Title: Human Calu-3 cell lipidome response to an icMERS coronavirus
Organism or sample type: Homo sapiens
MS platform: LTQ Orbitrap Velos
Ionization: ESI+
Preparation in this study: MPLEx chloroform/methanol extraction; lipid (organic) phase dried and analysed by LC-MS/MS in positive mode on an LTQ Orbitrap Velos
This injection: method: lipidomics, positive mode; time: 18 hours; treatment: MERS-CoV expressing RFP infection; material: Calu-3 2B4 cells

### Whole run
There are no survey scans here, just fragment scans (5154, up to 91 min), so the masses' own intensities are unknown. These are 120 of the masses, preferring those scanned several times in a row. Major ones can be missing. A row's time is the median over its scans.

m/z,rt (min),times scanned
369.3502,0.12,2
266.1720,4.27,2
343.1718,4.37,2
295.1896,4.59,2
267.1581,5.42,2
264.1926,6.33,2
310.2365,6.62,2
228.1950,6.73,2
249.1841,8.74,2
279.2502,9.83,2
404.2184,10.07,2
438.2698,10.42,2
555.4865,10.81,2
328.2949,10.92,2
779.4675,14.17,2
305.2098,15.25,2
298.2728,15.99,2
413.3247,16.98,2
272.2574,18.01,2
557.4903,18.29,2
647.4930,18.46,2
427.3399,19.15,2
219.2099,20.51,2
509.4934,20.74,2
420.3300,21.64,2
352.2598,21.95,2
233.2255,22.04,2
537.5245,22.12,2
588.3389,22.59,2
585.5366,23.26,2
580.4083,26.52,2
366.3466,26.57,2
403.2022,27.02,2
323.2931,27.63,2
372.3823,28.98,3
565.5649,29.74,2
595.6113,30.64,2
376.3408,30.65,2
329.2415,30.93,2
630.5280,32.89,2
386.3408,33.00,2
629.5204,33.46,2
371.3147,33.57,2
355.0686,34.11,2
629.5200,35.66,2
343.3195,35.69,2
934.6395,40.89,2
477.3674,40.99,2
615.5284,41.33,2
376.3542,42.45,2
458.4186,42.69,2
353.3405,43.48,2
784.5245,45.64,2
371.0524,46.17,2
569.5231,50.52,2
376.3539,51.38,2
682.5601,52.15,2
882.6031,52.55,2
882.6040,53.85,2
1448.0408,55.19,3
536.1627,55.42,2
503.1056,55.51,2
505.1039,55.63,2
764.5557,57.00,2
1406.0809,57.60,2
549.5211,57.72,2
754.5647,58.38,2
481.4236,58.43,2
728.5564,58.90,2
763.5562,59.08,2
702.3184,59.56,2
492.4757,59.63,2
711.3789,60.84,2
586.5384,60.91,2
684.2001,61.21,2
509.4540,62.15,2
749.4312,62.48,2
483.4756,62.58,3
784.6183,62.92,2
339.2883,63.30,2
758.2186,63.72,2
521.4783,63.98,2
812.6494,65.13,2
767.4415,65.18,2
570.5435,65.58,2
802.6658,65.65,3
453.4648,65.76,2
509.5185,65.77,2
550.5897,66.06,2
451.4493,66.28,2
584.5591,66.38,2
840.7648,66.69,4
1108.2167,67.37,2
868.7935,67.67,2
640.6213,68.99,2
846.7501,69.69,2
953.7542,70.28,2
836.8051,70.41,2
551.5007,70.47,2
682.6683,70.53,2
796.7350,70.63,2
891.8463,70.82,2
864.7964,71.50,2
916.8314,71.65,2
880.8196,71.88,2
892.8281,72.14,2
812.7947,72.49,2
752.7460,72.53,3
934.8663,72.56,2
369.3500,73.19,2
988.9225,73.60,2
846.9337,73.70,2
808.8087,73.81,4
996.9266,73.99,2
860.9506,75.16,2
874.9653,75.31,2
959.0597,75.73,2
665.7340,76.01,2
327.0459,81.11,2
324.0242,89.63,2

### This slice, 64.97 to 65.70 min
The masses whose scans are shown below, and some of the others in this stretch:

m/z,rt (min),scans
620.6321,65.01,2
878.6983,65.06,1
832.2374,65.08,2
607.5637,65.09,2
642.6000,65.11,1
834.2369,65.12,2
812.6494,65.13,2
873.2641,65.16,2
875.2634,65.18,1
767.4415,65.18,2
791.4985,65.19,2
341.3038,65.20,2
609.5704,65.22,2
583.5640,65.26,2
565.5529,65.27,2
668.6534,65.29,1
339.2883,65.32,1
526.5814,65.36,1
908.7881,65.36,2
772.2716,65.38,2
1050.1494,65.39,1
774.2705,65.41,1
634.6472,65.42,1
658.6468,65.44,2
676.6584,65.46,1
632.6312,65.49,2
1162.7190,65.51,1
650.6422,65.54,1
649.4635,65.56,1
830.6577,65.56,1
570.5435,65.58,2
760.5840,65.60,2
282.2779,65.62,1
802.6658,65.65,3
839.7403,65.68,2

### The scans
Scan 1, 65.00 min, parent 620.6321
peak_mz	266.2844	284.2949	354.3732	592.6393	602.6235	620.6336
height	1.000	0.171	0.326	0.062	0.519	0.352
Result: Level 3: related to Cer 40:1;O2, with +CH2 -O (-1.9793 Da). Likely C41H81NO2, observed as [M+H]+. The link is tentative.
Annotated peaks: 620.6336 C41H82NO2+ (precursor); 602.6235 C41H80NO+ (loss of H2O); 354.3732 C23H48NO+; 284.2949 C18H38NO+; 266.2844 C18H36N+

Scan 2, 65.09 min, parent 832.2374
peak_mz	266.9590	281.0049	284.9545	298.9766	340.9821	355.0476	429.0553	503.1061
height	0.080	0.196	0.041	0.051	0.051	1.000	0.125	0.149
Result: Reads as siloxane background ion. This scan alone may not settle the call.

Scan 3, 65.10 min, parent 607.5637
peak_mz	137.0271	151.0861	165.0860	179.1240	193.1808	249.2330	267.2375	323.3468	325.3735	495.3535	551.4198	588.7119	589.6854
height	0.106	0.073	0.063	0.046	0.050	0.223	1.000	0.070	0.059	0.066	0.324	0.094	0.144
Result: The ion is C39H75O4+. This scan alone may not settle the call.

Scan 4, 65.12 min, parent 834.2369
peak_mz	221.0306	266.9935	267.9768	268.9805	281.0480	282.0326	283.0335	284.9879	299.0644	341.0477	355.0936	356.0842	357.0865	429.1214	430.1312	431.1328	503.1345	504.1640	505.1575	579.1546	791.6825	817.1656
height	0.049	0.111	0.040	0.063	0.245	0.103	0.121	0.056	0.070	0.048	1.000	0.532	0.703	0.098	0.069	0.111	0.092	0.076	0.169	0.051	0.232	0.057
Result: Reads as siloxane background ion. This scan alone may not settle the call.

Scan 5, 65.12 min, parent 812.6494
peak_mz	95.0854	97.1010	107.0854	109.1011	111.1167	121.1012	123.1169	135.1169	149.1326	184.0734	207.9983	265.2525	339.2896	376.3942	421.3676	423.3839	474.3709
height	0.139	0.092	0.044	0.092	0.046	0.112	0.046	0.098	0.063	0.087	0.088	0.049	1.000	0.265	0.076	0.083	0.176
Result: C47H91NO7P+; most likely C47H90NO7P as [M+H]+. No structure assigned.
Annotated peaks: 474.3709 C26H53NO4P+; 423.3839 C27H51O3+; 421.3676 C27H49O3+; 376.3942 C26H50N+; 339.2896 C21H39O3+; 265.2525 C18H33O+; 184.0734 C5H15NO4P+; 149.1326 C11H17+; 135.1169 C10H15+; 123.1169 C9H15+; 121.1012 C9H13+; 111.1167 C8H15+; 109.1011 C8H13+; 107.0854 C8H11+; 97.1010 C7H13+; 95.0854 C7H11+

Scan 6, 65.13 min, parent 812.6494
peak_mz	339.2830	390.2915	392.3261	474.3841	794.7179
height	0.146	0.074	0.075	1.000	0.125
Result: The ion is C47H91NO7P+. Class: Glycerophospholipids. This scan alone may not settle the call.

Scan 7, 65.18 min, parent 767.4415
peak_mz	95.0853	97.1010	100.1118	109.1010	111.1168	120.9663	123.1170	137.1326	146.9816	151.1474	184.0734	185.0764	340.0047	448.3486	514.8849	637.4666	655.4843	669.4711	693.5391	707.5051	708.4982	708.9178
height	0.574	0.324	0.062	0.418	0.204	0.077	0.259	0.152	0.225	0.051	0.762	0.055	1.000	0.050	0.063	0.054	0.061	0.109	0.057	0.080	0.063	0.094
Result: Low-mass fragments fit 137.1326 C10H17+, 123.1170 C9H15+, 111.1168 C8H15+, 109.1010 C8H13+, 100.1118 C6H14N+, 97.1010 C7H13+, 95.0853 C7H11+.

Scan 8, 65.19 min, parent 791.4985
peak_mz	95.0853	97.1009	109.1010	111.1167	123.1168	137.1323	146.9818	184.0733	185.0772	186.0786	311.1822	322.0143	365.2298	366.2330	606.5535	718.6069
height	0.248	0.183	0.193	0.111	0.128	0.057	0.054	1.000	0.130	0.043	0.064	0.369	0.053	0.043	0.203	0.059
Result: Low-mass fragments fit 137.1323 C10H17+, 123.1168 C9H15+, 111.1167 C8H15+, 109.1010 C8H13+, 97.1009 C7H13+, 95.0853 C7H11+.

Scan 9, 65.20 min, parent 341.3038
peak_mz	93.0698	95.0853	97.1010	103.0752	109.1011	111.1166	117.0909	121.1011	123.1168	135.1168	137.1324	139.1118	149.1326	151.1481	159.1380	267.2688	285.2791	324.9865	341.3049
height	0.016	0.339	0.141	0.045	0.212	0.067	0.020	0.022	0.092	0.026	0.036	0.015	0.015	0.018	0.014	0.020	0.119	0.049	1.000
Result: The ion is C21H41O3+.
Annotated peaks: 341.3049 C21H41O3+ (precursor); 285.2791 C18H37O2+ (loss of C3H4O); 267.2688 C18H35O+ (loss of C3H6O2); 159.1380 C9H19O2+; 151.1481 C11H19+; 149.1326 C11H17+; 139.1118 C9H15O+; 137.1324 C10H17+; 135.1168 C10H15+; 123.1168 C9H15+; 121.1011 C9H13+; 117.0909 C6H13O2+; 111.1166 C8H15+; 109.1011 C8H13+; 103.0752 C5H11O2+; 97.1010 C7H13+; 95.0853 C7H11+; 93.0698 C7H9+

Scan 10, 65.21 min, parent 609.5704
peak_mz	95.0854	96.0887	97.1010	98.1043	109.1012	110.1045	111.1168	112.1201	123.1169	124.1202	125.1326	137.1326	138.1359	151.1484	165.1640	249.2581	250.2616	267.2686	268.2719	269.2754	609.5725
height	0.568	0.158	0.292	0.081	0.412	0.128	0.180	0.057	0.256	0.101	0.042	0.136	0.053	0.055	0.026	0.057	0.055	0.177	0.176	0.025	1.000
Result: Best ion formula, uncertain: C39H75O4+. The selected precursor is its M+2 isotope peak.

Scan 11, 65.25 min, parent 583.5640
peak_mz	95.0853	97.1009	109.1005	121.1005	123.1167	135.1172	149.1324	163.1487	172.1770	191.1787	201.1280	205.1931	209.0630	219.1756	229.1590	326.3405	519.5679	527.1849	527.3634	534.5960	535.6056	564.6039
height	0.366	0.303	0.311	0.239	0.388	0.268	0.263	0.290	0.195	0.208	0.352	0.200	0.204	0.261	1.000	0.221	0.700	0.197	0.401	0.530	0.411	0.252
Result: Best ion formula, uncertain: C37H75O4+. This scan alone may not settle the call.

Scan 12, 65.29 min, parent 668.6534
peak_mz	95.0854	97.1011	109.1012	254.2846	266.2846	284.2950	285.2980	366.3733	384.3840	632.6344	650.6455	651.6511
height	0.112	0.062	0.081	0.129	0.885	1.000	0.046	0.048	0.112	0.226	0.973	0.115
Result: C42H86NO4+; most likely C42H85NO4 as [M+H]+. No structure assigned. Class: Sphingolipids.
Annotated peaks: 650.6455 C42H84NO3+ (loss of H2O); 632.6344 C42H82NO2+ (loss of 2 H2O); 384.3840 C24H50NO2+; 366.3733 C24H48NO+; 284.2950 C18H38NO+; 266.2846 C18H36N+; 254.2846 C17H36N+; 109.1012 C8H13+; 97.1011 C7H13+; 95.0854 C7H11+

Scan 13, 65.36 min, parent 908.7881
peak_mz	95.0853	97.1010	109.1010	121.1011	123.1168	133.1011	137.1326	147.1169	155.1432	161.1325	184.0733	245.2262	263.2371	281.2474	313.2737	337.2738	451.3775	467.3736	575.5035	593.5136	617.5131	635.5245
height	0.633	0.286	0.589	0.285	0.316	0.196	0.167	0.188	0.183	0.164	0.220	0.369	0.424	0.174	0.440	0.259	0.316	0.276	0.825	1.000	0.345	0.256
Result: Best ion formula, uncertain: C55H106NO8+.
Annotated peaks: 635.5245 C39H71O6+; 593.5136 C37H69O5+; 575.5035 C37H67O4+; 467.3736 C28H51O5+; 451.3775 C28H51O4+; 337.2738 C21H37O3+; 313.2737 C19H37O3+; 281.2474 C18H33O2+; 263.2371 C18H31O+; 245.2262 C18H29+; 161.1325 C12H17+; 155.1432 C10H19O+; 147.1169 C11H15+; 137.1326 C10H17+; 133.1011 C10H13+; 123.1168 C9H15+; 121.1011 C9H13+; 109.1010 C8H13+; 97.1010 C7H13+; 95.0853 C7H11+

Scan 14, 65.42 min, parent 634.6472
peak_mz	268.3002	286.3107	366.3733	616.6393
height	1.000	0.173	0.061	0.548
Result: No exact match. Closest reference: Cer 42:1;O2 ([M+H]+ 650.6446), shifted by -15.9949 (-O). Likely C42H83NO2, observed as [M+H]+. Most simply one oxygen fewer (a deoxy form), position undetermined. The formula is firmer than the structure.
Annotated peaks: 616.6393 C42H82NO+ (loss of H2O); 366.3733 C24H48NO+; 286.3107 C18H40NO+; 268.3002 C18H38N+

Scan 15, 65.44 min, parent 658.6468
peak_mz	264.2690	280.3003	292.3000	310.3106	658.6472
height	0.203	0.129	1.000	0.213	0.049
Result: The ion is C44H84NO2+.
Annotated peaks: 658.6472 C44H84NO2+ (precursor); 310.3106 C20H40NO+; 292.3000 C20H38N+; 280.3003 C19H38N+; 264.2690 C18H34N+

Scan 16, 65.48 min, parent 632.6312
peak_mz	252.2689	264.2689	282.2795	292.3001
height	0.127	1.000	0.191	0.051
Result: The fragments point to ceramide: Cer 18:1;O2/24:0, C42H83NO3, [M+H-H2O]+.
Annotated peaks: 292.3001 C20H38N+; 282.2795 C18H36NO+; 264.2689 C18H34N+; 252.2689 C17H34N+

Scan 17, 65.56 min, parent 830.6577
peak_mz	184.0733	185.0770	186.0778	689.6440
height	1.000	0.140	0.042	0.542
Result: The ion is C47H93NO8P+.
Annotated peaks: 689.6440 C45H85O4+; 184.0733 C5H15NO4P+

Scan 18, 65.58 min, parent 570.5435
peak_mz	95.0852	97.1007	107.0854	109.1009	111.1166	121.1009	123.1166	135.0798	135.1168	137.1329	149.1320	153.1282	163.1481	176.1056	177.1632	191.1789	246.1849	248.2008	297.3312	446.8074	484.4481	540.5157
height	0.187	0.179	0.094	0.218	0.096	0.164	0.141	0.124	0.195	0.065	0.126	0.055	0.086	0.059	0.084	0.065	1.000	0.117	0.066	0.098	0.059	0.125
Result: Formula candidates: C35H72NO4+, score 0.86. Top candidate: [M+NH4]+ of C35H68O4. Assuming C35H72NO4+: peaks explained: 248.2008 C16H26NO+, 191.1789 C14H23+, 177.1632 C13H21+, 163.1481 C12H19+, 153.1282 C10H17O+, 149.1320 C11H17+, 137.1329 C10H17+, 135.1168 C10H15+, 135.0798 C9H11O+, 123.1166 C9H15+, 121.1009 C9H13+, 111.1166 C8H15+, 109.1009 C8H13+, 107.0854 C8H11+, 97.1007 C7H13+, 95.0852 C7H11+.

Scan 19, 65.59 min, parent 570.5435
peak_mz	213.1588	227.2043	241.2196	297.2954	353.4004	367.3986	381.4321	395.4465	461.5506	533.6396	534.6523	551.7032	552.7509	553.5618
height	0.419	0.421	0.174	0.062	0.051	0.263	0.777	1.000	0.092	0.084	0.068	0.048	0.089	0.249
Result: Best ion formula, uncertain: C35H72NO4+.

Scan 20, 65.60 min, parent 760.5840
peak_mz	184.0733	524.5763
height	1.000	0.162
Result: C42H83NO8P+; most likely C42H82NO8P as [M+H]+. No structure assigned.
Annotated peaks: 524.5763 C35H74NO+; 184.0733 C5H15NO4P+

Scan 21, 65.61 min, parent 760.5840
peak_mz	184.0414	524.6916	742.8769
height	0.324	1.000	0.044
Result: The ion is C42H83NO8P+. This scan alone may not settle the call. Some main peaks are unassigned, so the spectrum may be mixed.

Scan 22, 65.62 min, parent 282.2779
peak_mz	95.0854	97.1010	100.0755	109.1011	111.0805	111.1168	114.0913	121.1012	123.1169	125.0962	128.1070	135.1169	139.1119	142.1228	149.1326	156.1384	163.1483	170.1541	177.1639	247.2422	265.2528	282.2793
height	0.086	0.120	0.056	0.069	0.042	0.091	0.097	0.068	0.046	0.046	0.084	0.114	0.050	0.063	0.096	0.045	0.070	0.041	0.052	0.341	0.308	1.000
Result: [M+H]+ of FA 18:1 amide, C18H35NO; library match, given at the level the spectrum supports.
Annotated peaks: 282.2793 C18H36NO+ (precursor); 265.2528 C18H33O+ (loss of NH3); 247.2422 C18H31+ (loss of H2O + NH3); 170.1541 C10H20NO+; 156.1384 C9H18NO+; 149.1326 C11H17+; 142.1228 C8H16NO+; 139.1119 C9H15O+; 135.1169 C10H15+; 128.1070 C7H14NO+; 125.0962 C8H13O+; 123.1169 C9H15+; 121.1012 C9H13+; 114.0913 C6H12NO+; 111.1168 C8H15+; 111.0805 C7H11O+; 109.1011 C8H13+; 100.0755 C5H10NO+; 97.1010 C7H13+; 95.0854 C7H11+

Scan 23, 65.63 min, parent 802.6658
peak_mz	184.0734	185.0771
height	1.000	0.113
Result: [M+H]+ of PC O-38:1, C46H92NO7P (rule-based lipid annotation).
Annotated peaks: 184.0734 C5H15NO4P+

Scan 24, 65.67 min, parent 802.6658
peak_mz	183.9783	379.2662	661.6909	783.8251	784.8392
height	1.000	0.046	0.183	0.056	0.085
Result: The ion is C46H93NO7P+. This scan alone may not settle the call.

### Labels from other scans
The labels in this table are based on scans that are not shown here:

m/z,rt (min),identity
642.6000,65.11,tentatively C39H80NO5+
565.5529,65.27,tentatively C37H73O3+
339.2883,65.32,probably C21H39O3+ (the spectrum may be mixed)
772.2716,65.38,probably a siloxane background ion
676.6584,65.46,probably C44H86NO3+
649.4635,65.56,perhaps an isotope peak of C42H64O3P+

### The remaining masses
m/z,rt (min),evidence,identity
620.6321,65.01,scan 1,probably C41H81NO2 [M+H]+
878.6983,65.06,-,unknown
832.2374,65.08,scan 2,probably a siloxane background ion
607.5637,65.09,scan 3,probably C39H75O4+
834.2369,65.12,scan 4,probably a siloxane background ion
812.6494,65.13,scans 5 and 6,probably C47H90NO7P [M+H]+
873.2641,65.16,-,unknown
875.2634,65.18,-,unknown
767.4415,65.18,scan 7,unknown
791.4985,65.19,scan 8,unknown
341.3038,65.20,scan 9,C21H41O3+
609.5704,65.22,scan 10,perhaps an isotope peak of C39H75O4+
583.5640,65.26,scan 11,tentatively C37H75O4+
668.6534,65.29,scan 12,probably C42H85NO4 [M+H]+
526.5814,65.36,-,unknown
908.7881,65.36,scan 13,tentatively C55H106NO8+
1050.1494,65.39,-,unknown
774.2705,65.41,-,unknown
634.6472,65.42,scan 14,probably C42H83NO2 [M+H]+
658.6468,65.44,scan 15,C44H84NO2+
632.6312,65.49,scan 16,"Cer 18:1;O2/24:0, C42H83NO3 [M+H-H2O]+"
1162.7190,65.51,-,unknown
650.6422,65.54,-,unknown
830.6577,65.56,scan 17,C47H93NO8P+
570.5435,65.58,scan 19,tentatively C35H72NO4+
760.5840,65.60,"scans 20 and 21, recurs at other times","probably C42H82NO8P [M+H]+ (perhaps background, or a peak's tail)"
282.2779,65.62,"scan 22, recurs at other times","putatively FA 18:1 amide, C18H35NO [M+H]+, usually a lab contaminant (perhaps background, or a peak's tail)"
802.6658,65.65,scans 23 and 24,"PC O-38:1, C46H92NO7P [M+H]+"
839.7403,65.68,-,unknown